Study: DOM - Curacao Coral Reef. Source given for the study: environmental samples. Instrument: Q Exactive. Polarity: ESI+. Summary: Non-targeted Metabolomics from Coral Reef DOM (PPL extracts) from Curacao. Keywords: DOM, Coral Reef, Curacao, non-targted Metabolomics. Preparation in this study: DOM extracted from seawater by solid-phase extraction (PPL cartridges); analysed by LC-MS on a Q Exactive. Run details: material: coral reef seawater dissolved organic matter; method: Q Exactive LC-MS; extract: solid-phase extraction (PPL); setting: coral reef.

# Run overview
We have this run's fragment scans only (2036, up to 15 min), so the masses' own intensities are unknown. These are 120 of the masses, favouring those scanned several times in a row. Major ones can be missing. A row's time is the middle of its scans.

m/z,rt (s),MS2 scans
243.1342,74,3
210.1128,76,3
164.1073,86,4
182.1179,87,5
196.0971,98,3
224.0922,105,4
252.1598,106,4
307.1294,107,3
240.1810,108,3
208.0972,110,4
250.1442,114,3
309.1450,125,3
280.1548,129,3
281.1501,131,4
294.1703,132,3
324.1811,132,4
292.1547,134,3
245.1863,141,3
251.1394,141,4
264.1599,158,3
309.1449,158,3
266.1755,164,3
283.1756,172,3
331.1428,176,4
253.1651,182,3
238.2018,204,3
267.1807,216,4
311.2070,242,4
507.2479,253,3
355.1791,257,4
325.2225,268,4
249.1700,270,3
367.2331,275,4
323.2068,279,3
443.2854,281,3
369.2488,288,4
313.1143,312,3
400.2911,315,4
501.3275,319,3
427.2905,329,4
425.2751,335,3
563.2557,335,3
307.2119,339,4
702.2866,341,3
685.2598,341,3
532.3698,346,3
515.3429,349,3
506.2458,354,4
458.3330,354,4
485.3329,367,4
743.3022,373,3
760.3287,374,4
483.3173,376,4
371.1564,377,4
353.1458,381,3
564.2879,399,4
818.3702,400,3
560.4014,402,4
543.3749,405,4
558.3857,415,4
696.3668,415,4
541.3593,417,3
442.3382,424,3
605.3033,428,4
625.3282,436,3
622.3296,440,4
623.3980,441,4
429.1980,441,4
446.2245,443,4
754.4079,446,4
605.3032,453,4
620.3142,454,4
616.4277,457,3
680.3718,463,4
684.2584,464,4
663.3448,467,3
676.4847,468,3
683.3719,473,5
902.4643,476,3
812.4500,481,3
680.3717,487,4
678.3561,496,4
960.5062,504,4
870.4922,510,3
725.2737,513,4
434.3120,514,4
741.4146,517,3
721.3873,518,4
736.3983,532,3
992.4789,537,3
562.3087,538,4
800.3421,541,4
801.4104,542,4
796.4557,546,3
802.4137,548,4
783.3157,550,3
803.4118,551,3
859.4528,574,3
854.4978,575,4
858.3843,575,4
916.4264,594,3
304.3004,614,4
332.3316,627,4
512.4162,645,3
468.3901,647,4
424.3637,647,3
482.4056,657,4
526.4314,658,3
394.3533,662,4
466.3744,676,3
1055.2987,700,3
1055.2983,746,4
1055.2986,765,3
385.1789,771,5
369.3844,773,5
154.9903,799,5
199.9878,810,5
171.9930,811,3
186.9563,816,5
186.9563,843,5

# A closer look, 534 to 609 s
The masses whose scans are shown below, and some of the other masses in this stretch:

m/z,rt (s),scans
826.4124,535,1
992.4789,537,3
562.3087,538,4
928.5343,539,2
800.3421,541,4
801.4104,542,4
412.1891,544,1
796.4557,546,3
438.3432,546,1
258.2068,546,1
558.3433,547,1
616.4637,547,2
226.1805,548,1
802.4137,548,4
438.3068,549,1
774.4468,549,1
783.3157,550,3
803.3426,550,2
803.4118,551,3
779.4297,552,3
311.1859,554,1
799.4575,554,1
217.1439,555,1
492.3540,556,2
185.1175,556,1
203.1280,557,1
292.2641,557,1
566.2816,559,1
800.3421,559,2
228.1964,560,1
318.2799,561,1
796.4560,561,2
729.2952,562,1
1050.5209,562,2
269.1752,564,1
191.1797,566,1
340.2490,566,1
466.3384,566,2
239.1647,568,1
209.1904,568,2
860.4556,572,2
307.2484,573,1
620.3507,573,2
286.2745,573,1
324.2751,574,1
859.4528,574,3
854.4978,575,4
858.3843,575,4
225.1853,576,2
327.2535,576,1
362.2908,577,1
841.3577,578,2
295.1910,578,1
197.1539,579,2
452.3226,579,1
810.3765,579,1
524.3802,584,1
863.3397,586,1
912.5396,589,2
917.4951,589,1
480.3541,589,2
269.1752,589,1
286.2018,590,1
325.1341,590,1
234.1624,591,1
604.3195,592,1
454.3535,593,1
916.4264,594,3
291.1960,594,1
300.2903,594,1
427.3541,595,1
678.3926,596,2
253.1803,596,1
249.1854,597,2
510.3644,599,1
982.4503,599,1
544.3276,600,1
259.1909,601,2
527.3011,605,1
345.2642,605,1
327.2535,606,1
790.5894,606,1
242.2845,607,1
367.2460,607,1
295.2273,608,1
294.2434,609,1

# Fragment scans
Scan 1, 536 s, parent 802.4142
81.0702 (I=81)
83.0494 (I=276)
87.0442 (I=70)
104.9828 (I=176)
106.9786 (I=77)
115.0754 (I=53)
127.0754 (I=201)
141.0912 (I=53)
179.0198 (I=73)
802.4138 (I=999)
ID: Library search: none. No formula scored well. Fragments with one fitting formula: 141.0912 C8H13O2+, 127.0754 C7H11O2+, 115.0754 C6H11O2+, 87.0442 C4H7O2+, 83.0494 C5H7O+, 81.0702 C6H9+.

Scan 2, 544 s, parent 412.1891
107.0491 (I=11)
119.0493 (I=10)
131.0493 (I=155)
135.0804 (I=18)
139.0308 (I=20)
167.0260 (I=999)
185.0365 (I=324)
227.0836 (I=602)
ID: Ion C21H31ClNO5+, likely [M+NH4]+ of C21H27ClO5; structure open.
Structure candidates for C21H27ClO5 [M+NH4]+, most likely first: CC(C)(c1ccc(OCC(O)CO)cc1)c1ccc(OCC(O)CCl)cc1 21% | not listed 79%
Assigned peaks: 227.0836 C12H16ClO2+ | 185.0365 C9H10ClO2+ | 167.0260 C9H8ClO+ | 131.0493 C9H7O+

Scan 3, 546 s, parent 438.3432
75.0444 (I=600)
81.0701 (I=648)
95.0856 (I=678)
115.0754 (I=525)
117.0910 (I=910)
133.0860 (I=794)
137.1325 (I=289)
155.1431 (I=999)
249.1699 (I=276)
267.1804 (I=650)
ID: Ion C22H48NO7+, likely [M+NH4]+ of C22H44O7; structure open.
Assigned peaks: 267.1804 C12H27O6+ | 249.1699 C12H25O5+ | 155.1431 C10H19O+ | 137.1325 C10H17+ | 133.0860 C6H13O3+ | 117.0910 C6H13O2+ | 115.0754 C6H11O2+ | 95.0856 C7H11+ | 81.0701 C6H9+ | 75.0444 C3H7O2+

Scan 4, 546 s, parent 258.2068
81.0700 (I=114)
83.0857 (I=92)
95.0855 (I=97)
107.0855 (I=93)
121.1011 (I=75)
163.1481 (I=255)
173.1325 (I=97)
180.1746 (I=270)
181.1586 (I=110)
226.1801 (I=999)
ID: Ion C14H28NO3+, likely [M+H]+ of C14H27NO3; structure open. Likely class: Fatty Acyls.
Structure candidates for C14H27NO3 [M+H]+, most likely first: COC(=O)CCCCCCCCCCCC(N)=O (in silico) 9% | 14-amino-14-oxotetradecanoic acid, NC(=O)CCCCCCCCCCCCC(=O)O (in silico) 3% | not listed 88%
Assigned peaks: 226.1801 C13H24NO2+ (CH4O lost) | 181.1586 C12H21O+ (C2H7NO2 lost) | 180.1746 C12H22N+ (C2H6O3 lost) | 173.1325 C13H17+ | 163.1481 C12H19+ | 121.1011 C9H13+ | 107.0855 C8H11+ | 95.0855 C7H11+ | 83.0857 C6H11+ | 81.0700 C6H9+

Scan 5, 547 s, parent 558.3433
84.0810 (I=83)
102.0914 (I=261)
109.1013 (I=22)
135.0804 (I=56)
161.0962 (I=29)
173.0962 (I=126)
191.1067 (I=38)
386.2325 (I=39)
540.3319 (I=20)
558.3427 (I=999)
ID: Ion C32H48NO7+, likely [M+H]+ of C32H47NO7; structure open. Likely class: Benzene and substituted derivatives.
Assigned peaks: 558.3427 precursor | 540.3319 C32H46NO6+ (H2O lost) | 386.2325 C23H32NO4+ | 191.1067 C12H15O2+ | 173.0962 C12H13O+ | 161.0962 C11H13O+ | 135.0804 C9H11O+ | 109.1013 C8H13+ | 102.0914 C5H12NO+ | 84.0810 C5H10N+

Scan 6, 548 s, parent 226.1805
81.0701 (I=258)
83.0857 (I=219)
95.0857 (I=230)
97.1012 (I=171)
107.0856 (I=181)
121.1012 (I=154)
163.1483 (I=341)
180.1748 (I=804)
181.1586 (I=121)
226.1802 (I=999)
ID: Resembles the [M+H-H2O]+ spectrum of Brassylic acid (O=C(O)CCCCCCCCCCCC(=O)O, m/z 227.1642); the precursor differs by +HN -O. That gives C13H24NO2+. Probably O replaced by NH (such as acid to amide); the site is not known. Treat the relationship as a lead only.
Assigned peaks: 226.1802 precursor | 181.1586 C12H21O+ (CH3NO lost) | 180.1748 C12H22N+ (CH2O2 lost) | 163.1483 C12H19+ (CH5NO2 lost) | 121.1012 C9H13+ | 107.0856 C8H11+ | 97.1012 C7H13+ | 95.0857 C7H11+ | 83.0857 C6H11+ | 81.0701 C6H9+

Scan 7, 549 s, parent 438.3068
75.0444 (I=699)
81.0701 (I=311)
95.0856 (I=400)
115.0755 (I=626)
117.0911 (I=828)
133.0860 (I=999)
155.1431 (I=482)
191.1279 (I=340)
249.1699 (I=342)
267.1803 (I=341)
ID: Ion C21H44NO8+, likely [M+NH4]+ of C21H40O8; structure open.
Assigned peaks: 267.1803 C12H27O6+ | 249.1699 C12H25O5+ | 191.1279 C9H19O4+ | 155.1431 C10H19O+ | 133.0860 C6H13O3+ | 117.0911 C6H13O2+ | 115.0755 C6H11O2+ | 95.0856 C7H11+ | 81.0701 C6H9+ | 75.0444 C3H7O2+

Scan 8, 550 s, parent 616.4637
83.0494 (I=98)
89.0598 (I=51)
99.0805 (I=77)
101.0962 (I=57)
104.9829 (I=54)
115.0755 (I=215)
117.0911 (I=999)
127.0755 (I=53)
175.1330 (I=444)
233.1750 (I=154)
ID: PPG (10), CC(O)COC(C)COC(C)COC(C)COC(C)COC(C)COC(C)COC(C)COC(C)COC(C)CO or a close isomer (C30H62O11, [M+NH4]+). Likely class: Organooxygen compounds.
Structure candidates for C30H62O11 [M+NH4]+, most likely first: PPG (10), CC(O)COC(C)COC(C)COC(C)COC(C)COC(C)COC(C)COC(C)COC(C)COC(C)CO 47% | CC(O)COC(C)COC(C)COC(C)COC(C)COCC(C)OCC(C)OCC(C)OCC(C)OCC(C)O 10% | not listed 43%
Assigned peaks: 233.1750 C12H25O4+ | 175.1330 C9H19O3+ | 127.0755 C7H11O2+ | 117.0911 C6H13O2+ | 115.0755 C6H11O2+ | 104.9829 C2HO5+ | 101.0962 C6H13O+ | 99.0805 C6H11O+ | 89.0598 C4H9O2+ | 83.0494 C5H7O+

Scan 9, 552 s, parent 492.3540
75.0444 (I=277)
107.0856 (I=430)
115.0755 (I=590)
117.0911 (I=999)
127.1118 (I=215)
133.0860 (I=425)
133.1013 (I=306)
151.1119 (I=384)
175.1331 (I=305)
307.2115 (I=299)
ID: Ion C25H50NO8+, likely [M+NH4]+ of C25H46O8; structure open.
Assigned peaks: 307.2115 C15H31O6+ | 175.1331 C9H19O3+ | 151.1119 C10H15O+ | 133.1013 C10H13+ | 133.0860 C6H13O3+ | 127.1118 C8H15O+ | 117.0911 C6H13O2+ | 115.0755 C6H11O2+ | 107.0856 C8H11+ | 75.0444 C3H7O2+

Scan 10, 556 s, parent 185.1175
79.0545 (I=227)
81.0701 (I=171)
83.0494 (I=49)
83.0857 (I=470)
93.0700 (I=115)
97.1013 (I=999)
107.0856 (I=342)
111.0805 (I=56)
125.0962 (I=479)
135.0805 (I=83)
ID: The ion is C10H17O3+.
Assigned peaks: 135.0805 C9H11O+ | 125.0962 C8H13O+ (C2H4O2 lost) | 111.0805 C7H11O+ (C3H6O2 lost) | 107.0856 C8H11+ (C2H6O3 lost) | 97.1013 C7H13+ (C3H4O3 lost) | 93.0700 C7H9+ (C3H8O3 lost) | 83.0857 C6H11+ | 83.0494 C5H7O+ | 81.0701 C6H9+ | 79.0545 C6H7+

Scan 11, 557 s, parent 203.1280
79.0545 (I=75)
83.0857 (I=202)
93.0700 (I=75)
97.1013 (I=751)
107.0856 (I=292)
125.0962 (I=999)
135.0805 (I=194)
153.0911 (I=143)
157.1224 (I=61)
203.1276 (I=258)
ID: The ion is C10H19O4+. Possibly formed in the source.
Assigned peaks: 203.1276 precursor | 157.1224 C9H17O2+ (CH2O2 lost) | 153.0911 C9H13O2+ | 135.0805 C9H11O+ | 125.0962 C8H13O+ (C2H6O3 lost) | 107.0856 C8H11+ | 97.1013 C7H13+ | 93.0700 C7H9+ | 83.0857 C6H11+ | 79.0545 C6H7+

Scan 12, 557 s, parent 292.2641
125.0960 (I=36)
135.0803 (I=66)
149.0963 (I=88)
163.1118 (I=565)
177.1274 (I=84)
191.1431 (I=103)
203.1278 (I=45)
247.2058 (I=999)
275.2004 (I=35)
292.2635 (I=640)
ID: The ion is C19H34NO+. Likely class: Benzene and substituted derivatives.
Assigned peaks: 292.2635 precursor | 247.2058 C17H27O+ (C2H7N lost) | 191.1431 C13H19O+ | 177.1274 C12H17O+ | 163.1118 C11H15O+ | 149.0963 C10H13O+ | 135.0803 C9H11O+

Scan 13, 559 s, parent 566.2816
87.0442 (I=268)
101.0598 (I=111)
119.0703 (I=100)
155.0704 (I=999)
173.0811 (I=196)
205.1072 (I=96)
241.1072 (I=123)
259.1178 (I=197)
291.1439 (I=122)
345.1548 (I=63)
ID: Ion C25H44NO13+, likely [M+NH4]+ of C25H40O13; structure open. Likely class: Carboxylic acids and derivatives.
Structure candidates for C25H40O13 [M+NH4]+, most likely first: COC(=O)CC(C)OC(=O)CC(C)OC(=O)CC(C)OC(=O)CC(C)OC(=O)CC(C)OC(=O)CC(C)O (in silico) 16% | not listed 84%
Assigned peaks: 345.1548 C16H25O8+ | 291.1439 C13H23O7+ | 259.1178 C12H19O6+ | 241.1072 C12H17O5+ | 205.1072 C9H17O5+ | 173.0811 C8H13O4+ | 155.0704 C8H11O3+ | 119.0703 C5H11O3+ | 101.0598 C5H9O2+ | 87.0442 C4H7O2+

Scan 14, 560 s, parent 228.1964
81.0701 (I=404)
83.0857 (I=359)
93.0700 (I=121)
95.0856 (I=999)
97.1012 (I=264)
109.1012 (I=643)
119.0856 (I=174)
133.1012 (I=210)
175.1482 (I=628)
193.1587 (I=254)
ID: The ion is C13H26NO2+. Likely class: Fatty Acyls.
Assigned peaks: 193.1587 C13H21O+ (H2O + NH3 lost) | 175.1482 C13H19+ (2 H2O + NH3 lost) | 133.1012 C10H13+ | 119.0856 C9H11+ | 109.1012 C8H13+ | 97.1012 C7H13+ | 95.0856 C7H11+ | 93.0700 C7H9+ | 83.0857 C6H11+ | 81.0701 C6H9+

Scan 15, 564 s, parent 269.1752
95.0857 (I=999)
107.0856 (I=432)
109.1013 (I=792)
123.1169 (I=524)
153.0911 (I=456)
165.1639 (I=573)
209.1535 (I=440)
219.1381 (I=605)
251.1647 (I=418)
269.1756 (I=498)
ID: Ion C15H25O4+, likely [M+H]+ of C15H24O4; structure open.
Assigned peaks: 269.1756 precursor | 251.1647 C15H23O3+ (H2O lost) | 219.1381 C14H19O2+ | 209.1535 C13H21O2+ (C2H4O2 lost) | 165.1639 C12H21+ | 153.0911 C9H13O2+ | 123.1169 C9H15+ | 109.1013 C8H13+ | 107.0856 C8H11+ | 95.0857 C7H11+

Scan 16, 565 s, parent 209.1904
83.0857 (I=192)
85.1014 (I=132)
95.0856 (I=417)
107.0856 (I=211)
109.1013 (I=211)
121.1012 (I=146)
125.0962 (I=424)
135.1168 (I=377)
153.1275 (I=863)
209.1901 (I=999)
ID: The ion is C14H25O+.
Assigned peaks: 209.1901 precursor | 153.1275 C10H17O+ (C4H8 lost) | 135.1168 C10H15+ (C4H10O lost) | 125.0962 C8H13O+ (C6H12 lost) | 121.1012 C9H13+ (C5H12O lost) | 109.1013 C8H13+ | 107.0856 C8H11+ | 95.0856 C7H11+ | 85.1014 C6H13+ | 83.0857 C6H11+

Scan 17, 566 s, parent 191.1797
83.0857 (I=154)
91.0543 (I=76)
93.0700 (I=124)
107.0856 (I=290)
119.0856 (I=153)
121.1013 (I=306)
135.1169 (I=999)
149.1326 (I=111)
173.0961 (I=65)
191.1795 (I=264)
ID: The ion is C14H23+.
Assigned peaks: 191.1795 precursor | 149.1326 C11H17+ (C3H6 lost) | 135.1169 C10H15+ (C4H8 lost) | 121.1013 C9H13+ (C5H10 lost) | 119.0856 C9H11+ (C5H12 lost) | 107.0856 C8H11+ (C6H12 lost) | 93.0700 C7H9+ (C7H14 lost) | 91.0543 C7H7+ | 83.0857 C6H11+

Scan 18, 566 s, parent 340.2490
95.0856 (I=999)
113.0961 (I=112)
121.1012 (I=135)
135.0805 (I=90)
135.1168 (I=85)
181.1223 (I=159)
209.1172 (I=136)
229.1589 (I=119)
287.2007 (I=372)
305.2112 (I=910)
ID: The ion is C19H34NO4+.
Assigned peaks: 305.2112 C19H29O3+ (H2O + NH3 lost) | 287.2007 C19H27O2+ (2 H2O + NH3 lost) | 229.1589 C16H21O+ | 209.1172 C12H17O3+ | 181.1223 C11H17O2+ | 135.1168 C10H15+ | 135.0805 C9H11O+ | 121.1012 C9H13+ | 113.0961 C7H13O+ | 95.0856 C7H11+

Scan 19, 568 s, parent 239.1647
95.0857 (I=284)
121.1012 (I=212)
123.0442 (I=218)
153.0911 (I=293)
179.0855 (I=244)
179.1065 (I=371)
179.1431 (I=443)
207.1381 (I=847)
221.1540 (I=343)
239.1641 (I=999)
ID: The ion is C14H23O3+.
Assigned peaks: 239.1641 precursor | 221.1540 C14H21O2+ (H2O lost) | 207.1381 C13H19O2+ (CH4O lost) | 179.1431 C12H19O+ (C2H4O2 lost) | 179.1065 C11H15O2+ (C3H8O lost) | 153.0911 C9H13O2+ (C5H10O lost) | 123.0442 C7H7O2+ | 121.1012 C9H13+ | 95.0857 C7H11+

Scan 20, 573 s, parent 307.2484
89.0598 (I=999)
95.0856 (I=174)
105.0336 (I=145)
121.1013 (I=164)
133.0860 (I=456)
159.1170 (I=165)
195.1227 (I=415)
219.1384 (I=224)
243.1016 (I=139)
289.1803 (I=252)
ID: Ion C16H35O5+, likely [M+H]+ of C16H34O5; structure open. Likely class: Organooxygen compounds.
Structure candidates for C16H34O5 [M+H]+, most likely first: CCCCCCCCOCCOCCOCCOCCO 28% | not listed 72%
Assigned peaks: 195.1227 C8H19O5+ | 159.1170 C12H15+ | 133.0860 C6H13O3+ | 121.1013 C9H13+ | 95.0856 C7H11+ | 89.0598 C4H9O2+

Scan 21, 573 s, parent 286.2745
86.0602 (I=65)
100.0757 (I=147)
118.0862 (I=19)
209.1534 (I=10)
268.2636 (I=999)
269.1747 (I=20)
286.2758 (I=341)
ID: Ion C17H36NO2+, likely [M+H]+ of C17H35NO2; structure open.
Assigned peaks: 286.2758 precursor | 268.2636 C17H34NO+ (H2O lost) | 100.0757 C5H10NO+ | 86.0602 C4H8NO+

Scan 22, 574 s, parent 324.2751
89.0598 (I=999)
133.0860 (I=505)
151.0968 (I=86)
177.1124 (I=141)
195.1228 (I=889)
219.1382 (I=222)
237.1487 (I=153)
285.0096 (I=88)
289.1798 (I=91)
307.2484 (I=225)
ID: Appears at about the same time as scan 20, and the two masses fit one molecule, C16H34O5, as [M+H]+ there and [M+NH4]+ here. The ion is then C16H38NO5+.
Structure candidates for C16H34O5 [M+NH4]+, most likely first: CCCCCCCCOCCOCCOCCOCCO 18% | not listed 82%
Assigned peaks: 307.2484 C16H35O5+ (NH3 lost) | 195.1228 C8H19O5+ | 177.1124 C8H17O4+ | 151.0968 C6H15O4+ | 133.0860 C6H13O3+ | 89.0598 C4H9O2+

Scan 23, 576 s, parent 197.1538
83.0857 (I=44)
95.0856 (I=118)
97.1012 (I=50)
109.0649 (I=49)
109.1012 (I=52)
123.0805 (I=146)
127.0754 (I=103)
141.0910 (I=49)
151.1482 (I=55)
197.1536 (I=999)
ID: Ion C12H21O2+, likely [M+H]+ of C12H20O2; structure open.
Structure candidates for C12H20O2 [M+H]+, most likely first: 3,4,5-Trimethyl-5-pentyl-5H-furan-2-one, CCCCCC1(C)OC(=O)C(C)=C1C 9% | 2-hexyl-2,5-dimethylfuran-3-one, CCCCCCC1(C)OC(C)=CC1=O 4% | 4-hexyl-5,5-dimethylfuran-2-one, CCCCCCC1=CC(=O)OC1(C)C 3% | not listed 84%
Assigned peaks: 197.1536 precursor | 151.1482 C11H19+ (CH2O2 lost) | 141.0910 C8H13O2+ (C4H8 lost) | 127.0754 C7H11O2+ (C5H10 lost) | 123.0805 C8H11O+ (C4H10O lost) | 109.1012 C8H13+ (C4H8O2 lost) | 109.0649 C7H9O+ (C5H12O lost) | 97.1012 C7H13+ | 95.0856 C7H11+ | 83.0857 C6H11+

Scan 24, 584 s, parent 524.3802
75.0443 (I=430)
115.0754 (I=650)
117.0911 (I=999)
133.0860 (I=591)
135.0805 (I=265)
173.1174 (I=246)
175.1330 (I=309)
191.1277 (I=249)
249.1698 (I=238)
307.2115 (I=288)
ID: Ion C26H54NO9+, likely [M+NH4]+ of C26H50O9; structure open.
Assigned peaks: 307.2115 C15H31O6+ | 249.1698 C12H25O5+ | 191.1277 C9H19O4+ | 175.1330 C9H19O3+ | 173.1174 C9H17O3+ | 135.0805 C9H11O+ | 133.0860 C6H13O3+ | 117.0911 C6H13O2+ | 115.0754 C6H11O2+ | 75.0443 C3H7O2+

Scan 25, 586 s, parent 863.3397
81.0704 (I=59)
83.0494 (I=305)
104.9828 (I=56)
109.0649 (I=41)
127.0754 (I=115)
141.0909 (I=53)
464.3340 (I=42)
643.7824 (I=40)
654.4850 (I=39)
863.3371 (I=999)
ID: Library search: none. No formula scored well. Fragments with one fitting formula: 141.0909 C8H13O2+, 127.0754 C7H11O2+, 109.0649 C7H9O+, 83.0494 C5H7O+, 81.0704 C6H9+.

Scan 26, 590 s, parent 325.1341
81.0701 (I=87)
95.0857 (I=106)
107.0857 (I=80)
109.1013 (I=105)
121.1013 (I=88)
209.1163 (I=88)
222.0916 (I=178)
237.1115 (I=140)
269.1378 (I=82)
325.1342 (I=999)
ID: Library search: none. No formula scored well. Fragments with one fitting formula: 121.1013 C9H13+, 109.1013 C8H13+, 107.0857 C8H11+, 95.0857 C7H11+, 81.0701 C6H9+.

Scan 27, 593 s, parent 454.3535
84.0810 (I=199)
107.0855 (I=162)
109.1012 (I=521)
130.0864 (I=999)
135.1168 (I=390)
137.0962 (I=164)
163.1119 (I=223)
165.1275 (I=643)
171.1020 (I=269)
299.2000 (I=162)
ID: Best ion formula, uncertain: C26H48NO5+.
Assigned peaks: 171.1020 C9H15O3+ | 165.1275 C11H17O+ | 163.1119 C11H15O+ | 137.0962 C9H13O+ | 135.1168 C10H15+ | 130.0864 C6H12NO2+ | 109.1012 C8H13+ | 107.0855 C8H11+ | 84.0810 C5H10N+

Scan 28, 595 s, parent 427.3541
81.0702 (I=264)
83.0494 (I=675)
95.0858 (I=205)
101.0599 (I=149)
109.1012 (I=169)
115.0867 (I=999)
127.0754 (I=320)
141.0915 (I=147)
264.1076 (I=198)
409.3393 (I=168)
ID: Best ion formula, uncertain: C24H47N2O4+. This ion alone may not settle the call.
Assigned peaks: 141.0915 C8H13O2+ | 127.0754 C7H11O2+ | 115.0867 C5H11N2O+ | 109.1012 C8H13+ | 101.0599 C5H9O2+ | 95.0858 C7H11+ | 83.0494 C5H7O+ | 81.0702 C6H9+

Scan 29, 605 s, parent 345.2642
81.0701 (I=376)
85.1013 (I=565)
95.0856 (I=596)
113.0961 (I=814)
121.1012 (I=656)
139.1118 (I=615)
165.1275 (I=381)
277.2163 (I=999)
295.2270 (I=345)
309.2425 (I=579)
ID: Tentatively the lipid FA 18:1;O3 methyl ester (C19H36O5, [M+H]+).
Assigned peaks: 309.2425 C19H33O3+ (2 H2O lost) | 295.2270 C18H31O3+ | 277.2163 C18H29O2+ | 165.1275 C11H17O+ | 139.1118 C9H15O+ | 121.1012 C9H13+ | 113.0961 C7H13O+ | 95.0856 C7H11+ | 85.1013 C6H13+ | 81.0701 C6H9+

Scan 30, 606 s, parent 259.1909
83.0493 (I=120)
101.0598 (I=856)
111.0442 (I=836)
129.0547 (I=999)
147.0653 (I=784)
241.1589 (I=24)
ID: [M+H]+ of C14H26O4; probably Mono(2-ethylhexyl) adipate, CCCCC(CC)COC(=O)CCCCC(=O)O or a near isomer. Likely class: Fatty Acyls.
Structure candidates for C14H26O4 [M+H]+, most likely first: Mono(2-ethylhexyl) adipate, CCCCC(CC)COC(=O)CCCCC(=O)O 20% | Diisobutyl adipate, CC(C)COC(=O)CCCCC(=O)OCC(C)C 4% | not listed 76%
Assigned peaks: 147.0653 C6H11O4+ | 129.0547 C6H9O3+ | 111.0442 C6H7O2+ | 101.0598 C5H9O2+ | 83.0493 C5H7O+

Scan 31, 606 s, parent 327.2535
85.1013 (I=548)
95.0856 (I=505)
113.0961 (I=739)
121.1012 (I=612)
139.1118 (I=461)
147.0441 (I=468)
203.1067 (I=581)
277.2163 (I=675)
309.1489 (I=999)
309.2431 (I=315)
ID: Ion C19H35O4+, likely [M+H]+ of C19H34O4; structure open.
Assigned peaks: 309.2431 C19H33O3+ (H2O lost) | 277.2163 C18H29O2+ | 139.1118 C9H15O+ | 121.1012 C9H13+ | 113.0961 C7H13O+ | 95.0856 C7H11+ | 85.1013 C6H13+

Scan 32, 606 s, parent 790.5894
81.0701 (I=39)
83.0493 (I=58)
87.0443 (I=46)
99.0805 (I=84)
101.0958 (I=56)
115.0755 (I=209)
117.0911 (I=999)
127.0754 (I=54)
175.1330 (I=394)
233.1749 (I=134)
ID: Likely CC(O)COC(C)COC(C)COC(C)COC(C)COC(C)COC(C)COC(C)COC(C)COC(C)COC(C)COC(C)COC(C)CO (C39H80O14, [M+NH4]+). Likely class: Organooxygen compounds.
Structure candidates for C39H80O14 [M+NH4]+, most likely first: CC(O)COC(C)COC(C)COC(C)COC(C)COC(C)COC(C)COC(C)COC(C)COC(C)COC(C)COC(C)COC(C)CO 75% | not listed 25%
Assigned peaks: 233.1749 C12H25O4+ | 175.1330 C9H19O3+ | 127.0754 C7H11O2+ | 117.0911 C6H13O2+ | 115.0755 C6H11O2+ | 101.0958 C6H13O+ | 99.0805 C6H11O+ | 87.0443 C4H7O2+ | 83.0493 C5H7O+

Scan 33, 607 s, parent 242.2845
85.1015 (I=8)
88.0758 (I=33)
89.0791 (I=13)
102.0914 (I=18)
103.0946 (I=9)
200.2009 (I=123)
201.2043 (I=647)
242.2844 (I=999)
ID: The ion is C16H36N+.

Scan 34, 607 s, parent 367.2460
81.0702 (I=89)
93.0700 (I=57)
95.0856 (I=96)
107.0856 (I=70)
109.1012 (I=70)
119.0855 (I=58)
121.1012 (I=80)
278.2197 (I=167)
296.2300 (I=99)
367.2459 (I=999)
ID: Elutes with scan 29, and together they fit one molecule, C19H36O5, as [M+H]+ there and [M+Na]+ here. The ion is then C19H36NaO5+.
Assigned peaks: 367.2459 precursor | 121.1012 C9H13+ | 119.0855 C9H11+ | 109.1012 C8H13+ | 107.0856 C8H11+ | 95.0856 C7H11+ | 93.0700 C7H9+ | 81.0702 C6H9+

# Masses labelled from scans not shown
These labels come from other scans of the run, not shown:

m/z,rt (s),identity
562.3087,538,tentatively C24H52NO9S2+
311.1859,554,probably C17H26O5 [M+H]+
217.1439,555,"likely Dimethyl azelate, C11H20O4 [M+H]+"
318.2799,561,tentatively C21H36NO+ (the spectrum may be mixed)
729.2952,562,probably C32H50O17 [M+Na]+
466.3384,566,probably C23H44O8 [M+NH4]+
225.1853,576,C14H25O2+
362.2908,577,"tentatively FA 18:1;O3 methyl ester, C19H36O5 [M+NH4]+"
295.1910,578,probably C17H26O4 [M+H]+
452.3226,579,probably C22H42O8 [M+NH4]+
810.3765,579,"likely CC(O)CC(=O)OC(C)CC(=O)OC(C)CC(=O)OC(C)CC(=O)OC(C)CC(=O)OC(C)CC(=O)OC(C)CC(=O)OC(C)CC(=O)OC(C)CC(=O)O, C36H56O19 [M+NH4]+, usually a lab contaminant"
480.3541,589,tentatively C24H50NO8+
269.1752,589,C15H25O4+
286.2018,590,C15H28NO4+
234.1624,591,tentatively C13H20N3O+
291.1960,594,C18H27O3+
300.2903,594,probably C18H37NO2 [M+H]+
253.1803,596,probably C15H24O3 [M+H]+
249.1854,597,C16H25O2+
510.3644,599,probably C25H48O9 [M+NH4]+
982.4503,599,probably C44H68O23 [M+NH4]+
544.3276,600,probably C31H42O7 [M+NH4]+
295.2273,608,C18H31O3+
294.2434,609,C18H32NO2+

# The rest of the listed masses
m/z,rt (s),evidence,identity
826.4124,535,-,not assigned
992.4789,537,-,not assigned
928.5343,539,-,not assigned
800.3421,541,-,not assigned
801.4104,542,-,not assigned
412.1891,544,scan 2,probably C21H27ClO5 [M+NH4]+
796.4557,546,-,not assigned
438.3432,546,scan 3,probably C22H44O7 [M+NH4]+
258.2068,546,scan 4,probably C14H27NO3 [M+H]+
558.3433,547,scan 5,probably C32H47NO7 [M+H]+
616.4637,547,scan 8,"PPG (10) or an isomer, C30H62O11 [M+NH4]+, usually a lab contaminant"
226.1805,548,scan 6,C13H24NO2+
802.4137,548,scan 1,not assigned
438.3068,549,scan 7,probably C21H40O8 [M+NH4]+
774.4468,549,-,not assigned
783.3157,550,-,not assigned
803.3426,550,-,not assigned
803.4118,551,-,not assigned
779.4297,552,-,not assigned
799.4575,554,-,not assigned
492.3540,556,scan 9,probably C25H46O8 [M+NH4]+
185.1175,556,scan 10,C10H17O3+
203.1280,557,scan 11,C10H19O4+
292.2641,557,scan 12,C19H34NO+
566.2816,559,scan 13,probably C25H40O13 [M+NH4]+
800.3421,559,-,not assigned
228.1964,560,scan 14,C13H26NO2+
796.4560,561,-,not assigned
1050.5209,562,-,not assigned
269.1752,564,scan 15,probably C15H24O4 [M+H]+
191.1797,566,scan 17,C14H23+
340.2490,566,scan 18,C19H34NO4+
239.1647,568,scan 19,C14H23O3+
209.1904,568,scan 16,C14H25O+
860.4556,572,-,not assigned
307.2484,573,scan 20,probably C16H34O5 [M+H]+
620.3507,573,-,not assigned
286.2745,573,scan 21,probably C17H35NO2 [M+H]+
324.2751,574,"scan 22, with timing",probably [M+NH4]+ of the molecule that gives 307.2484 (C16H34O5)
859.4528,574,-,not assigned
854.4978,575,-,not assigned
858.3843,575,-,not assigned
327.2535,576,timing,probably [M+H-H2O]+ of the molecule that gives 362.2908 (tentatively FA 18:1;O3 methyl ester)
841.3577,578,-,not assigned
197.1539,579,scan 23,probably C12H20O2 [M+H]+
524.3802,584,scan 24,probably C26H50O9 [M+NH4]+
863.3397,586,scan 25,not assigned
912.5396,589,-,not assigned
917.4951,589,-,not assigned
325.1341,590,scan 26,not assigned
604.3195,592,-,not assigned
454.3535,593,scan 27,tentatively C26H48NO5+
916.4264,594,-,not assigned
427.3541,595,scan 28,tentatively C24H47N2O4+
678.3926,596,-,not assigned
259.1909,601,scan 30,"likely Mono(2-ethylhexyl) adipate or an isomer, C14H26O4 [M+H]+, usually a lab contaminant"
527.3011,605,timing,probably [M+H]+ of the molecule that gives 544.3276 (C31H42O7)
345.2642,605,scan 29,"tentatively FA 18:1;O3 methyl ester, C19H36O5 [M+H]+"
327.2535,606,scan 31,probably C19H34O4 [M+H]+
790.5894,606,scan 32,"likely CC(O)COC(C)COC(C)COC(C)COC(C)COC(C)COC(C)COC(C)COC(C)COC(C)COC(C)COC(C)COC(C)CO, C39H80O14 [M+NH4]+, usually a lab contaminant"
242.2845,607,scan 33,probably C16H36N+
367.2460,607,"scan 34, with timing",probably [M+Na]+ of the molecule that gives 345.2642 (tentatively FA 18:1;O3 methyl ester)

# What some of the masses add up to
- At 573 s, 2 masses probably come from one molecule, C16H34O5: 307.2484 [M+H]+ and 324.2751 [M+NH4]+.
- At 577 s, 2 masses probably come from one molecule, tentatively FA 18:1;O3 methyl ester (C19H36O5): 362.2908 [M+NH4]+ and 327.2535 [M+H-H2O]+.
- At 600 s, 2 masses probably come from one molecule, C31H42O7: 544.3276 [M+NH4]+ and 527.3011 [M+H]+.
- At 605 s, 2 masses probably come from one molecule, tentatively FA 18:1;O3 methyl ester (C19H36O5): 345.2642 [M+H]+ and 367.2460 [M+Na]+.